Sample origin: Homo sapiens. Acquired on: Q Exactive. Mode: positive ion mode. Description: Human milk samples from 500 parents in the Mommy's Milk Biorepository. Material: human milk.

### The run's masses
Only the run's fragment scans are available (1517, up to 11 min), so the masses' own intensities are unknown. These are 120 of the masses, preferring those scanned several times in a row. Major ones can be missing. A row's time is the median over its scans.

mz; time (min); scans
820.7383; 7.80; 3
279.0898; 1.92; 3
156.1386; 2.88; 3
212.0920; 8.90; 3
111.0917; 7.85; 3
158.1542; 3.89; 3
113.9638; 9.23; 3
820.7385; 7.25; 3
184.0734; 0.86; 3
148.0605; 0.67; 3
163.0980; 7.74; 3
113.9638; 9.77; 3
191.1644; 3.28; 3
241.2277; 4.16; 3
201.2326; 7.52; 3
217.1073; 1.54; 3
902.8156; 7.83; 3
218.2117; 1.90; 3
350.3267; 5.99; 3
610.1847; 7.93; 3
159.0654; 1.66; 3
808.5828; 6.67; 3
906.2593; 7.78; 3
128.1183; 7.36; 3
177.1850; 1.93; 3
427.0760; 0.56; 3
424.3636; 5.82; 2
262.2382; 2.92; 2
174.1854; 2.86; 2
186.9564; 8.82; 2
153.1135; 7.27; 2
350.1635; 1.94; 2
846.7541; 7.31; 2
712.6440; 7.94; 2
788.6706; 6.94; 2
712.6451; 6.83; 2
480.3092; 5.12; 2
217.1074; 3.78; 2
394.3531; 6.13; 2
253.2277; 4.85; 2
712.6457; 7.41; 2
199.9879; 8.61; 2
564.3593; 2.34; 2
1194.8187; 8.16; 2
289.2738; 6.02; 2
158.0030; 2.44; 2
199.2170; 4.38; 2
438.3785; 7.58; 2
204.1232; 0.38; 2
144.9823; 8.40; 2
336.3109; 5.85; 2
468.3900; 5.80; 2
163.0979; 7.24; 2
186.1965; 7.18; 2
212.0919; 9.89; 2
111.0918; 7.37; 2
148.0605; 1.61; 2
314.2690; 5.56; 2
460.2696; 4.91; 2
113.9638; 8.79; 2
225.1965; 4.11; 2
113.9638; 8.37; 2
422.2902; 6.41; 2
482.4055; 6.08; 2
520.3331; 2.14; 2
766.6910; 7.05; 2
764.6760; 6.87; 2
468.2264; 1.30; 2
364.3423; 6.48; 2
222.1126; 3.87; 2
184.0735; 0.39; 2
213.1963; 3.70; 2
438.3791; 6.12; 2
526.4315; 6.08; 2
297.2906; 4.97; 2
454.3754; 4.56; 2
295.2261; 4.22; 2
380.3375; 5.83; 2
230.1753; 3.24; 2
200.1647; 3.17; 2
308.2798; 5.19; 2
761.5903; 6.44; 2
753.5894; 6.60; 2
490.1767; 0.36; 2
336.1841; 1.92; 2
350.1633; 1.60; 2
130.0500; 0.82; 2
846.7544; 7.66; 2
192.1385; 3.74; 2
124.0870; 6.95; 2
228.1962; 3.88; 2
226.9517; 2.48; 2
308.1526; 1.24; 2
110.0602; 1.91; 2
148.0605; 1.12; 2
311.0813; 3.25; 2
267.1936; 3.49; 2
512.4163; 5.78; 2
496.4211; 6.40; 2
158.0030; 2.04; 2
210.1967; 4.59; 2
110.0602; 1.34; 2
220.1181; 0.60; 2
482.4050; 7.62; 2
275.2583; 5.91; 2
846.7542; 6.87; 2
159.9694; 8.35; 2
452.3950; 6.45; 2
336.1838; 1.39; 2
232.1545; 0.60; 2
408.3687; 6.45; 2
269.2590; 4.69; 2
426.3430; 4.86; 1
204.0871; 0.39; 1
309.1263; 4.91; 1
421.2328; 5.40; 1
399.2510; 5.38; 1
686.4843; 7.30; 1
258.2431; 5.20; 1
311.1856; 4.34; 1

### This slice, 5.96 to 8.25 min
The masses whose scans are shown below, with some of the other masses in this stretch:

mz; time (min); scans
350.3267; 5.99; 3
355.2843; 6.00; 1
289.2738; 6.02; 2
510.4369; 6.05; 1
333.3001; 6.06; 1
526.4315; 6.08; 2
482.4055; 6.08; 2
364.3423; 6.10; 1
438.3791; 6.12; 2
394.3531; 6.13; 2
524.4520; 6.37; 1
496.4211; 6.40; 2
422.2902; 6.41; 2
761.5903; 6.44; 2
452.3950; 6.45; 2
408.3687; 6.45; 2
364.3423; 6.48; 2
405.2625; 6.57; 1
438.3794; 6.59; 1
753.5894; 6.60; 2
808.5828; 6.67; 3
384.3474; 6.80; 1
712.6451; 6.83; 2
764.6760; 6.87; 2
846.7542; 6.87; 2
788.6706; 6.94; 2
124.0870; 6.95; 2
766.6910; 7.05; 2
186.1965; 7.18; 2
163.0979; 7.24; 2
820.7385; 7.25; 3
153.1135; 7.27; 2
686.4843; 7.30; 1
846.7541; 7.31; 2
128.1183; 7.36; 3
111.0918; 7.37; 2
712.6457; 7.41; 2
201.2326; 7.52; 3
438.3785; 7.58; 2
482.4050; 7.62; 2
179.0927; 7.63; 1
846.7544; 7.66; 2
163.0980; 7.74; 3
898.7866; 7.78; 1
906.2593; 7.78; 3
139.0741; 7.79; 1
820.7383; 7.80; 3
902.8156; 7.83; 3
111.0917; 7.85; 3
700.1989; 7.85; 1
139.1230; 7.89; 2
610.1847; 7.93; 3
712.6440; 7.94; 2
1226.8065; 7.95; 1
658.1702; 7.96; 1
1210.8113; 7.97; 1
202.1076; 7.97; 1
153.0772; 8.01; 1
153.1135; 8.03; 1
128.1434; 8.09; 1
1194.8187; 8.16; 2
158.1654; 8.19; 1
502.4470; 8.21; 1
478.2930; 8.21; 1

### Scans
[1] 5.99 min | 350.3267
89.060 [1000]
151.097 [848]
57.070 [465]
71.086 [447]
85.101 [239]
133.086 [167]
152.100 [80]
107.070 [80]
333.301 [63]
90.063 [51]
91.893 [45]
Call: [M+NH4]+ of C19H40O4; a weak lead is 2-[2-(2-tridecoxyethoxy)ethoxy]ethanol, CCCCCCCCCCCCCOCCOCCOCCO or something close to it. Confidence 0.58.
Peak formulas, by exact mass:
m/z 57.070 C4H9+
m/z 71.086 C5H11+
m/z 85.101 C6H13+
m/z 107.070 C4H11O3+
m/z 151.097 C6H15O4+ (loss of C13H29N)
m/z 333.301 C19H41O4+ (loss of NH3)

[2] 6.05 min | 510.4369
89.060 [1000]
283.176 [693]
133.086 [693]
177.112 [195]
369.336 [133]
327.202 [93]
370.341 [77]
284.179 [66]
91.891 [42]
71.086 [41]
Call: Ion C27H60NO7+, likely [M+NH4]+ of C27H56O7; structure open. Confidence 0.93.
Peak formulas, by exact mass:
m/z 71.086 C5H11+
m/z 283.176 C12H27O7+
Chance of each structure for C27H56O7 [M+NH4]+:
CCCCCCCCCCCCCCCOCCOCCOCCOCCOCCOCCO, p=36%
CCCCCCCCCCCCCC(C)OCCOCCOCCOCCOCCOCCO (in silico), p=7%
none of these, p=57%

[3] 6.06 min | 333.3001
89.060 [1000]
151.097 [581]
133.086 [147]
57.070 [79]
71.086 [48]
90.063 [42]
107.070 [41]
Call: Elutes with scan 1, and the two masses fit one molecule, C19H40O4, as [M+NH4]+ there and [M+H]+ here. [M+H]+ of C19H40O4; a weak lead is 2-[2-(2-tridecoxyethoxy)ethoxy]ethanol, CCCCCCCCCCCCCOCCOCCOCCO or something close to it. Confidence 0.60. Likely class: Organooxygen compounds.
Peak formulas, by exact mass:
m/z 57.070 C4H9+
m/z 71.086 C5H11+
m/z 107.070 C4H11O3+
m/z 151.097 C6H15O4+ (loss of C13H26)

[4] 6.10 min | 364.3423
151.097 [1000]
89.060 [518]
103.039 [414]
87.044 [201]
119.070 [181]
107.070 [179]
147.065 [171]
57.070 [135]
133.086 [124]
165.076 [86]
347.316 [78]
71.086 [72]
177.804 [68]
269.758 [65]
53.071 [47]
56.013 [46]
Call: Best ion formula, uncertain: C20H46NO4+. Confidence 0.50.
Peak formulas, by exact mass:
m/z 57.070 C4H9+
m/z 71.086 C5H11+
m/z 87.044 C4H7O2+
m/z 103.039 C4H7O3+
m/z 107.070 C4H11O3+
m/z 119.070 C5H11O3+
m/z 151.097 C6H15O4+
m/z 347.316 C20H43O4+ (loss of NH3)
Chance of each structure for C20H42O4 [M+NH4]+:
2-[2-(2-tetradecoxyethoxy)ethoxy]ethanol, CCCCCCCCCCCCCCOCCOCCOCCO, p=25%
2-[2-(2-tetradecan-2-yloxyethoxy)ethoxy]ethanol, CCCCCCCCCCCCC(C)OCCOCCOCCO, p=6%
none of these, p=69%

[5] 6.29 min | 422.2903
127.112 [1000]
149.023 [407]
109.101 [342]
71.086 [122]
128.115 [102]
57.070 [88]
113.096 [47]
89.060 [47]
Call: Ion C24H40NO5+, likely [M+NH4]+ of C24H36O5; structure open. Confidence 0.71.
Peak formulas, by exact mass:
m/z 57.070 C4H9+
m/z 71.086 C5H11+
m/z 109.101 C8H13+
m/z 113.096 C7H13O+
m/z 127.112 C8H15O+
m/z 149.023 C8H5O3+
Chance of each structure for C24H36O5 [M+NH4]+:
CCCCC(CC)COC(=O)c1ccccc1C(=O)OCC(CC)CCC(C)=O (in silico), p=11%
none of these, p=89%

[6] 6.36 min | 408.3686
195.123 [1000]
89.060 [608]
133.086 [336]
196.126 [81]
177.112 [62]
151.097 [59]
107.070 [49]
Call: [M+NH4]+ of C22H46O5; a weak lead is 2-[2-[2-(2-tetradecoxyethoxy)ethoxy]ethoxy]ethanol, CCCCCCCCCCCCCCOCCOCCOCCOCCO or something close to it. Confidence 0.63.
Peak formulas, by exact mass:
m/z 107.070 C4H11O3+
m/z 151.097 C6H15O4+
m/z 195.123 C8H19O5+

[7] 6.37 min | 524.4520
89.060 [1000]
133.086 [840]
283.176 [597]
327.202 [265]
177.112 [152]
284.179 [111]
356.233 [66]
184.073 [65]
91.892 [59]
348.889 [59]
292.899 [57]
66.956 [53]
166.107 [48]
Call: Ion C28H62NO7+, likely [M+NH4]+ of C28H58O7; structure open. Confidence 0.91.
Peak formulas, by exact mass:
m/z 166.107 C6H16NO4+
m/z 283.176 C12H27O7+
Chance of each structure for C28H58O7 [M+NH4]+:
CCCCCCCCCCCCCCCCOCCOCCOCCOCCOCCOCCO, p=45%
CCCCCCCCCCCCCCC(C)OCCOCCOCCOCCOCCOCCO (in silico), p=4%
none of these, p=51%

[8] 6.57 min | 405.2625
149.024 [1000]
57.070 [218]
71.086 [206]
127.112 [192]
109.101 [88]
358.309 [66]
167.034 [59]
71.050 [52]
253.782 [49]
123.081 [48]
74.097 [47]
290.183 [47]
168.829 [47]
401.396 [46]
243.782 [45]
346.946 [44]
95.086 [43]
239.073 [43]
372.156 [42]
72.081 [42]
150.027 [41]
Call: Ion formula C24H37O5+; adduct and structure open. Confidence 0.93.
Peak formulas, by exact mass:
m/z 57.070 C4H9+
m/z 71.050 C4H7O+
m/z 71.086 C5H11+
m/z 95.086 C7H11+
m/z 109.101 C8H13+
m/z 123.081 C8H11O+
m/z 127.112 C8H15O+
m/z 149.024 C8H5O3+
m/z 167.034 C8H7O4+

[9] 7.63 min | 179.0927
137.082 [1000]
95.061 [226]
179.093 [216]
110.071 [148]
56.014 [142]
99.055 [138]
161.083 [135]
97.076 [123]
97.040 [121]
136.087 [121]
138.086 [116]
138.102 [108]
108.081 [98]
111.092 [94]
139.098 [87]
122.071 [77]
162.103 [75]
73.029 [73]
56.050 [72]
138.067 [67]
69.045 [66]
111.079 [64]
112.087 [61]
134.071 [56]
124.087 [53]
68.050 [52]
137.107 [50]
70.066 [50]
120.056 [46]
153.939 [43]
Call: Ion C8H11N4O+, likely [M+H]+ of C8H10N4O; structure open. Confidence 0.81.
Peak formulas, by exact mass:
m/z 56.014 C2H2NO+ (loss of C6H9N3)
m/z 56.050 C3H6N+ (loss of C5H5N3O)
m/z 68.050 C4H6N+ (loss of C4H5N3O)
m/z 69.045 C3H5N2+ (loss of C5H6N2O)
m/z 70.066 C4H8N+ (loss of C4H3N3O)
m/z 95.061 C5H7N2+ (loss of C3H4N2O)
m/z 97.040 C4H5N2O+ (loss of C4H6N2)
m/z 97.076 C5H9N2+ (loss of C3H2N2O)
m/z 99.055 C4H7N2O+ (loss of C4H4N2)
m/z 108.081 C7H10N+ (loss of CHN3O)
m/z 110.071 C5H8N3+ (loss of C3H3NO)
m/z 111.092 C6H11N2+ (loss of C2N2O)
m/z 112.087 C5H10N3+ (loss of C3HNO)
m/z 120.056 C6H6N3+ (loss of C2H5NO)
m/z 122.071 C6H8N3+ (loss of C2H3NO)
m/z 124.087 C6H10N3+ (loss of C2HNO)
m/z 134.071 C7H8N3+ (loss of CH3NO)
m/z 136.087 C7H10N3+ (loss of HNCO)
m/z 137.082 C6H9N4+ (loss of C2H2O)
m/z 138.067 C6H8N3O+ (loss of C2H3N)
m/z 161.083 C8H9N4+ (loss of H2O)
m/z 179.093 precursor

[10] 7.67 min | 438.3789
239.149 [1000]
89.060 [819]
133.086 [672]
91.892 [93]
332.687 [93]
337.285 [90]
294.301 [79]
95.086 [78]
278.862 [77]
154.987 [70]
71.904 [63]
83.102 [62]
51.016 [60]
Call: Ion C23H52NO6+, likely [M+NH4]+ of C23H48O6; structure open. Confidence 0.86. Likely class: Organooxygen compounds.
Peak formulas, by exact mass:
m/z 95.086 C7H11+
m/z 239.149 C10H23O6+ (loss of C13H29N)
Chance of each structure for C23H48O6 [M+NH4]+:
2-[2-[2-[2-(2-tridecoxyethoxy)ethoxy]ethoxy]ethoxy]ethanol, CCCCCCCCCCCCCOCCOCCOCCOCCOCCO, p=13%
CCCCCCCCCCCC(C)OCCOCCOCCOCCOCCO (in silico), p=8%
CCCCCCCC(CCCCC)OCCOCCOCCOCCOCCO, p=3%
none of these, p=76%

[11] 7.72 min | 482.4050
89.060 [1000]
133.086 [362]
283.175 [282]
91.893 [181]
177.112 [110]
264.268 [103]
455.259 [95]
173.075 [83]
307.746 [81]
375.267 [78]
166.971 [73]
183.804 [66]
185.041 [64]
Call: Ion C25H56NO7+, likely [M+NH4]+ of C25H52O7; structure open. Confidence 0.89.
Peak formulas, by exact mass:
m/z 264.268 C18H34N+
m/z 283.175 C12H27O7+ (loss of C13H29N)
Chance of each structure for C25H52O7 [M+NH4]+:
CCCCCCCCCCCCCOCCOCCOCCOCCOCCOCCO, p=28%
CCCCCCCCCCCC(C)OCCOCCOCCOCCOCCOCCO (in silico), p=6%
none of these, p=66%

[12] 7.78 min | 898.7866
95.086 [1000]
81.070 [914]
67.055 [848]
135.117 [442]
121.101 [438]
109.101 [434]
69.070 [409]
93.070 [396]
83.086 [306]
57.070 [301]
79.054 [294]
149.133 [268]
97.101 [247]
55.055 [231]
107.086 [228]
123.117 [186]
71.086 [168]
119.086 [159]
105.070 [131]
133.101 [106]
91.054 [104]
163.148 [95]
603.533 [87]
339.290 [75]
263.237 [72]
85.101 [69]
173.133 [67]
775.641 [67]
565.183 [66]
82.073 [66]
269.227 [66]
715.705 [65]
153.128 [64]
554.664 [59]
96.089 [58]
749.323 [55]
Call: Ion C57H104NO6+, likely [M+NH4]+ of C57H100O6; structure open. Confidence 0.90. Likely class: Glycerolipids.
Peak formulas, by exact mass:
m/z 55.055 C4H7+
m/z 57.070 C4H9+
m/z 67.055 C5H7+
m/z 69.070 C5H9+
m/z 71.086 C5H11+
m/z 79.054 C6H7+
m/z 81.070 C6H9+
m/z 83.086 C6H11+
m/z 85.101 C6H13+
m/z 91.054 C7H7+
m/z 93.070 C7H9+
m/z 95.086 C7H11+
m/z 97.101 C7H13+
m/z 105.070 C8H9+
m/z 107.086 C8H11+
m/z 109.101 C8H13+
m/z 119.086 C9H11+
m/z 121.101 C9H13+
m/z 123.117 C9H15+
m/z 133.101 C10H13+
m/z 135.117 C10H15+
m/z 149.133 C11H17+
m/z 153.128 C10H17O+
m/z 163.148 C12H19+
m/z 173.133 C13H17+
m/z 263.237 C18H31O+
m/z 269.227 C20H29+
m/z 339.290 C21H39O3+

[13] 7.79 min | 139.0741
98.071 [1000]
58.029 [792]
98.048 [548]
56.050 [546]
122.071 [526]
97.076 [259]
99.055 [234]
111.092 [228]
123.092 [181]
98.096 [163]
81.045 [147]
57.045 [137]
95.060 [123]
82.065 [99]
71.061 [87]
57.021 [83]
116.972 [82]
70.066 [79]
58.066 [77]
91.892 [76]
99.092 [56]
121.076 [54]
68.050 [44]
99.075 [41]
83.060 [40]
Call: Small ions: 122.071 C6H8N3+, 99.055 C4H7N2O+, 98.071 C4H8N3+, 97.076 C5H9N2+, 95.060 C5H7N2+, 82.065 C5H8N+, 81.045 C4H5N2+, 71.061 C3H7N2+, 70.066 C4H8N+, 58.066 C3H8N+. No confident formula. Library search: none.

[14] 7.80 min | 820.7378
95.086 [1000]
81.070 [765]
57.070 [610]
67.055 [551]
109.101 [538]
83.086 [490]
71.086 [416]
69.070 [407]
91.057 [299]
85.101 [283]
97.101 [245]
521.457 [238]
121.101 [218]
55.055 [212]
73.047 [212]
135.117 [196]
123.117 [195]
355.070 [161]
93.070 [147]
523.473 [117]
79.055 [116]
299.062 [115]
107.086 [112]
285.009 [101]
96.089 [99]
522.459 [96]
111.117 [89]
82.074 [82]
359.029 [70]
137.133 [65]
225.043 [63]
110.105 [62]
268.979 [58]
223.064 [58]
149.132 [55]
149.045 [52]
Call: Ion C51H98NO6+, likely [M+NH4]+ of C51H94O6; structure open. Confidence 0.77.
Peak formulas, by exact mass:
m/z 55.055 C4H7+
m/z 57.070 C4H9+
m/z 67.055 C5H7+
m/z 69.070 C5H9+
m/z 71.086 C5H11+
m/z 79.055 C6H7+
m/z 81.070 C6H9+
m/z 83.086 C6H11+
m/z 85.101 C6H13+
m/z 93.070 C7H9+
m/z 95.086 C7H11+
m/z 97.101 C7H13+
m/z 107.086 C8H11+
m/z 109.101 C8H13+
m/z 111.117 C8H15+
m/z 121.101 C9H13+
m/z 123.117 C9H15+
m/z 135.117 C10H15+
m/z 137.133 C10H17+
m/z 149.045 C5H9O5+
m/z 149.132 C11H17+
m/z 521.457 C33H61O4+
m/z 523.473 C33H63O4+

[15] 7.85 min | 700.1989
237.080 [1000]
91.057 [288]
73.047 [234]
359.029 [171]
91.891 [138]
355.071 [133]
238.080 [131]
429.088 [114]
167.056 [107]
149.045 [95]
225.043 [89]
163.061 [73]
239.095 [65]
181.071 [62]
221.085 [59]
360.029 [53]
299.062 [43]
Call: Likely siloxane background ion. Confidence 0.95.

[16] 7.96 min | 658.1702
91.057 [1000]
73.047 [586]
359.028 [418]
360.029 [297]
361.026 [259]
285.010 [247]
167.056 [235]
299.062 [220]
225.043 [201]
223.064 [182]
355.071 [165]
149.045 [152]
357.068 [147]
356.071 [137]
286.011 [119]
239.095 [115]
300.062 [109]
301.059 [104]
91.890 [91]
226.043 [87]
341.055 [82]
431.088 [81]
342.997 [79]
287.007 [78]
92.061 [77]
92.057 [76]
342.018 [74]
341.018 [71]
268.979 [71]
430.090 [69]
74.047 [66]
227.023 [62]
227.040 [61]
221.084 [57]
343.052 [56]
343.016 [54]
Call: Likely siloxane background ion. Confidence 0.95.

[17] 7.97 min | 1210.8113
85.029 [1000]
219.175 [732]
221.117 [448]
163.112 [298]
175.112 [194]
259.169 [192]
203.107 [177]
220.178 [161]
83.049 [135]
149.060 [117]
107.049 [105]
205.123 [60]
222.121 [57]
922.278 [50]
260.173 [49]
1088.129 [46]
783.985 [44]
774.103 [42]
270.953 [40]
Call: Small ions: 163.112 C11H15O+, 107.049 C7H7O+, 85.029 C4H5O2+, 83.049 C5H7O+. No confident formula. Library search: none.

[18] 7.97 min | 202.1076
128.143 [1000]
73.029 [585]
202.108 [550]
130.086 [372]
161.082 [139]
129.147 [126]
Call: Ion formula C9H16NO4+; adduct and structure open.

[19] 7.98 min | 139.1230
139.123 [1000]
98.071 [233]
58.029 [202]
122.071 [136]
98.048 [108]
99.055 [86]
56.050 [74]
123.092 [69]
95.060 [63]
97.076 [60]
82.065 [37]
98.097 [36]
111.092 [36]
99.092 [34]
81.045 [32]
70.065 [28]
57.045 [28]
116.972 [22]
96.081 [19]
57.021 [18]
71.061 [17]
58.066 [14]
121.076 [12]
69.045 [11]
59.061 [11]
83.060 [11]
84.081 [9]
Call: Best ion formula, uncertain: C8H15N2+. This scan alone may not settle the call.

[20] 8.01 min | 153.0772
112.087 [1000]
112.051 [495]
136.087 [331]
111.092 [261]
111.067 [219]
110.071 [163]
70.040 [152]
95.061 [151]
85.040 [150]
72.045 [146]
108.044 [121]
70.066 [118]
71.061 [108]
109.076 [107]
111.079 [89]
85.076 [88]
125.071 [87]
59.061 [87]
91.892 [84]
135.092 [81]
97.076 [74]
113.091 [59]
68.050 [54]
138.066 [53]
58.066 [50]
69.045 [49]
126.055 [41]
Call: Best ion formula, uncertain: C6H9N4O+.

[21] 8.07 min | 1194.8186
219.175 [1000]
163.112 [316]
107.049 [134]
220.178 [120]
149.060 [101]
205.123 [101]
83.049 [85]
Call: [M+NH4]+ of C73H108O12; a weak lead is Antioxidant 1010, CC(C)(C)c1cc(CCC(=O)OCC(COC(=O)CCc2cc(C(C)(C)C)c(O)c(C(C)(C)C)c2)(COC(=O)CCc2cc(C(C)(C)C)c(O)c(C(C)(C)C)c2)COC(=O)CCc2cc(C(C)(C)C)c(O)c(C(C)(C)C)c2)cc(C(C)(C)C)c1O or something close to it. Confidence 0.68.
Peak formulas, by exact mass:
m/z 83.049 C5H7O+
m/z 107.049 C7H7O+
m/z 149.060 C9H9O2+
m/z 163.112 C11H15O+
m/z 205.123 C13H17O2+
m/z 219.175 C15H23O+
Chance of each structure for C73H108O12 [M+NH4]+:
Antioxidant 1010, CC(C)(C)c1cc(CCC(=O)OCC(COC(=O)CCc2cc(C(C)(C)C)c(O)c(C(C)(C)C)c2)(COC(=O)CCc2cc(C(C)(C)C)c(O)c(C(C)(C)C)c2)COC(=O)CCc2cc(C(C)(C)C)c(O)c(C(C)(C)C)c2)cc(C(C)(C)C)c1O, p=46%
none of these, p=54%

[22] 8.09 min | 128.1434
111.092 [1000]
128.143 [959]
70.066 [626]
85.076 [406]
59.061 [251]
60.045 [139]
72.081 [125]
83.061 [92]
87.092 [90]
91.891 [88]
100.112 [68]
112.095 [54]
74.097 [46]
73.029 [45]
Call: Ion C8H18N+, likely [M+H]+ of C8H17N; structure open.

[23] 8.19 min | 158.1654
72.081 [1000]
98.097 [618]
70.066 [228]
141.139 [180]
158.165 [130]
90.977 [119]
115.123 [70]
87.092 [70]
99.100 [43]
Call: [M+H]+ of C8H19N3; best candidate, uncertain: 1,4,7-Triazacycloundecane, C1CCNCCNCCNC1. Confidence 0.50. Likely class: Organonitrogen compounds.
Peak formulas, by exact mass:
m/z 70.066 C4H8N+ (loss of C4H12N2)
m/z 72.081 C4H10N+ (loss of C4H10N2)
m/z 87.092 C4H11N2+ (loss of C4H9N)
m/z 98.097 C6H12N+ (loss of C2H8N2)
m/z 115.123 C6H15N2+ (loss of C2H5N)
m/z 141.139 C8H17N2+ (loss of NH3)
m/z 158.165 precursor
Chance of each structure for C8H19N3 [M+H]+:
1,4,7-Triazacycloundecane, C1CCNCCNCCNC1, p=50%
1,4,8-triazacycloundecane, C1CNCCCNCCNC1, p=5%
none of these, p=45%

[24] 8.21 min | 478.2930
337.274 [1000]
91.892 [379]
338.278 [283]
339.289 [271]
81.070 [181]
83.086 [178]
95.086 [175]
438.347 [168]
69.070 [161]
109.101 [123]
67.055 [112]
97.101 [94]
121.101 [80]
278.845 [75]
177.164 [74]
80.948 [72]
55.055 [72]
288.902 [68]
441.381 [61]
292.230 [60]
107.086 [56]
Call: Level 3: LPE 18:2 | C23H44NO7P | [M+H]+.
Peak formulas, by exact mass:
m/z 55.055 C4H7+
m/z 67.055 C5H7+
m/z 69.070 C5H9+
m/z 81.070 C6H9+
m/z 83.086 C6H11+
m/z 95.086 C7H11+
m/z 97.101 C7H13+
m/z 107.086 C8H11+
m/z 109.101 C8H13+
m/z 121.101 C9H13+
m/z 177.164 C13H21+
m/z 337.274 C21H37O3+ (loss of C2H8NO4P)
m/z 339.289 C21H39O3+ (loss of C2H6NO4P)

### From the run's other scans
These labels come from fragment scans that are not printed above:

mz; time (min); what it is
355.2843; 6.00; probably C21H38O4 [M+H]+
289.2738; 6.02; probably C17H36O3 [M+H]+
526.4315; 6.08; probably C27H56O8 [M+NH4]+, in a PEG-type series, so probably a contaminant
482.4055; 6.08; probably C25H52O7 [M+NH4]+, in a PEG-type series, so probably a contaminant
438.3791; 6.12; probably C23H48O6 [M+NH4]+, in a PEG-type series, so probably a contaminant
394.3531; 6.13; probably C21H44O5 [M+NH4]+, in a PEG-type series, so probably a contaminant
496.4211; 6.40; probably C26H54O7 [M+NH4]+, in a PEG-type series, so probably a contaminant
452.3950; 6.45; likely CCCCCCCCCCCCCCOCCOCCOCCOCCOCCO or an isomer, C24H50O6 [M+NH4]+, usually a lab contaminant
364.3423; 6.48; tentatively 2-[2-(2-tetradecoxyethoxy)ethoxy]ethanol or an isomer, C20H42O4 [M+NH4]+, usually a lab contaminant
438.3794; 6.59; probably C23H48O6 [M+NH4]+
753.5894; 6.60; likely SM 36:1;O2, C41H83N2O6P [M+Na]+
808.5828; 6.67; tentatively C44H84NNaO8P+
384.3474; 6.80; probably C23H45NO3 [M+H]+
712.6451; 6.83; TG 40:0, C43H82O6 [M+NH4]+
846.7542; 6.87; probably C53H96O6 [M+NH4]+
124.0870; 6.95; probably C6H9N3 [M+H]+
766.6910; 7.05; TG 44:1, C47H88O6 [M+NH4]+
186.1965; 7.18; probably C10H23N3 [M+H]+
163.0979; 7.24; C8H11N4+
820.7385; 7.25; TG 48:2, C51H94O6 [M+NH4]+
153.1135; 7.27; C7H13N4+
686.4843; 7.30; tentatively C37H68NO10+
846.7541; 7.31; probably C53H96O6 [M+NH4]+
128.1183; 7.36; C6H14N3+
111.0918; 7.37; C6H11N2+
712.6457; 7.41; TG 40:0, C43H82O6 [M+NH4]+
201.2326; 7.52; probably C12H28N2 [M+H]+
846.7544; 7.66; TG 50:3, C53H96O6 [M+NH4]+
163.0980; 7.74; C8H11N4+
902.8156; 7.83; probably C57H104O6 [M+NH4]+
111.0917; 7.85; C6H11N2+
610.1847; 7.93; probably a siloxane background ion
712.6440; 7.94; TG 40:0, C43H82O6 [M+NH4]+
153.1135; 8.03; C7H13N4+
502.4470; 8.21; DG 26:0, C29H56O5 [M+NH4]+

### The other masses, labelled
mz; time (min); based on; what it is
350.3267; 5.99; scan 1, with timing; probably [M+NH4]+ of the molecule that gives 333.3001 (tentatively 2-[2-(2-tridecoxyethoxy)ethoxy]ethanol or an isomer), usually a lab contaminant
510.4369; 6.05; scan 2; probably C27H56O7 [M+NH4]+
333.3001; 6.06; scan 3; tentatively 2-[2-(2-tridecoxyethoxy)ethoxy]ethanol or an isomer, C19H40O4 [M+H]+, usually a lab contaminant
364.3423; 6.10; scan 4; tentatively C20H46NO4+
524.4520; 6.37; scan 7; probably C28H58O7 [M+NH4]+
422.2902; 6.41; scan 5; probably C24H36O5 [M+NH4]+
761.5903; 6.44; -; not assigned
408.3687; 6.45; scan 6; tentatively 2-[2-[2-(2-tetradecoxyethoxy)ethoxy]ethoxy]ethanol or an isomer, C22H46O5 [M+NH4]+, usually a lab contaminant
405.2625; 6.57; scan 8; C24H37O5+
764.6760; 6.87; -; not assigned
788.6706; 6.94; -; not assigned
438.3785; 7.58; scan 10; probably C23H48O6 [M+NH4]+
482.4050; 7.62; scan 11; probably C25H52O7 [M+NH4]+
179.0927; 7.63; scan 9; probably C8H10N4O [M+H]+
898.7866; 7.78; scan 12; probably C57H100O6 [M+NH4]+
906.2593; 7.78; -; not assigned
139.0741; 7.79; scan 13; not assigned
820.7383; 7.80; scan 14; probably C51H94O6 [M+NH4]+
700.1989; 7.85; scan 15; probably a siloxane background ion
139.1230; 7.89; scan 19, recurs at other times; tentatively C8H15N2+ (perhaps background, or a peak's tail)
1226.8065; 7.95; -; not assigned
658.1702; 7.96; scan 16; probably a siloxane background ion
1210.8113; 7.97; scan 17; not assigned
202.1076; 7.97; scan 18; probably C9H16NO4+
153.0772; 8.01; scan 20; tentatively C6H9N4O+
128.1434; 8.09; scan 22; probably C8H17N [M+H]+
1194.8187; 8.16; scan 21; tentatively Antioxidant 1010 or an isomer, C73H108O12 [M+NH4]+, usually a lab contaminant
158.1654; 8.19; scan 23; tentatively 1,4,7-Triazacycloundecane, C8H19N3 [M+H]+
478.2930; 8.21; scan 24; LPE 18:2, C23H44NO7P [M+H]+

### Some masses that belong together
- At 6.06 min, 2 masses probably come from one molecule, tentatively 2-[2-(2-tridecoxyethoxy)ethoxy]ethanol or an isomer (C19H40O4), usually a lab contaminant: 333.3001 [M+H]+ and 350.3267 [M+NH4]+.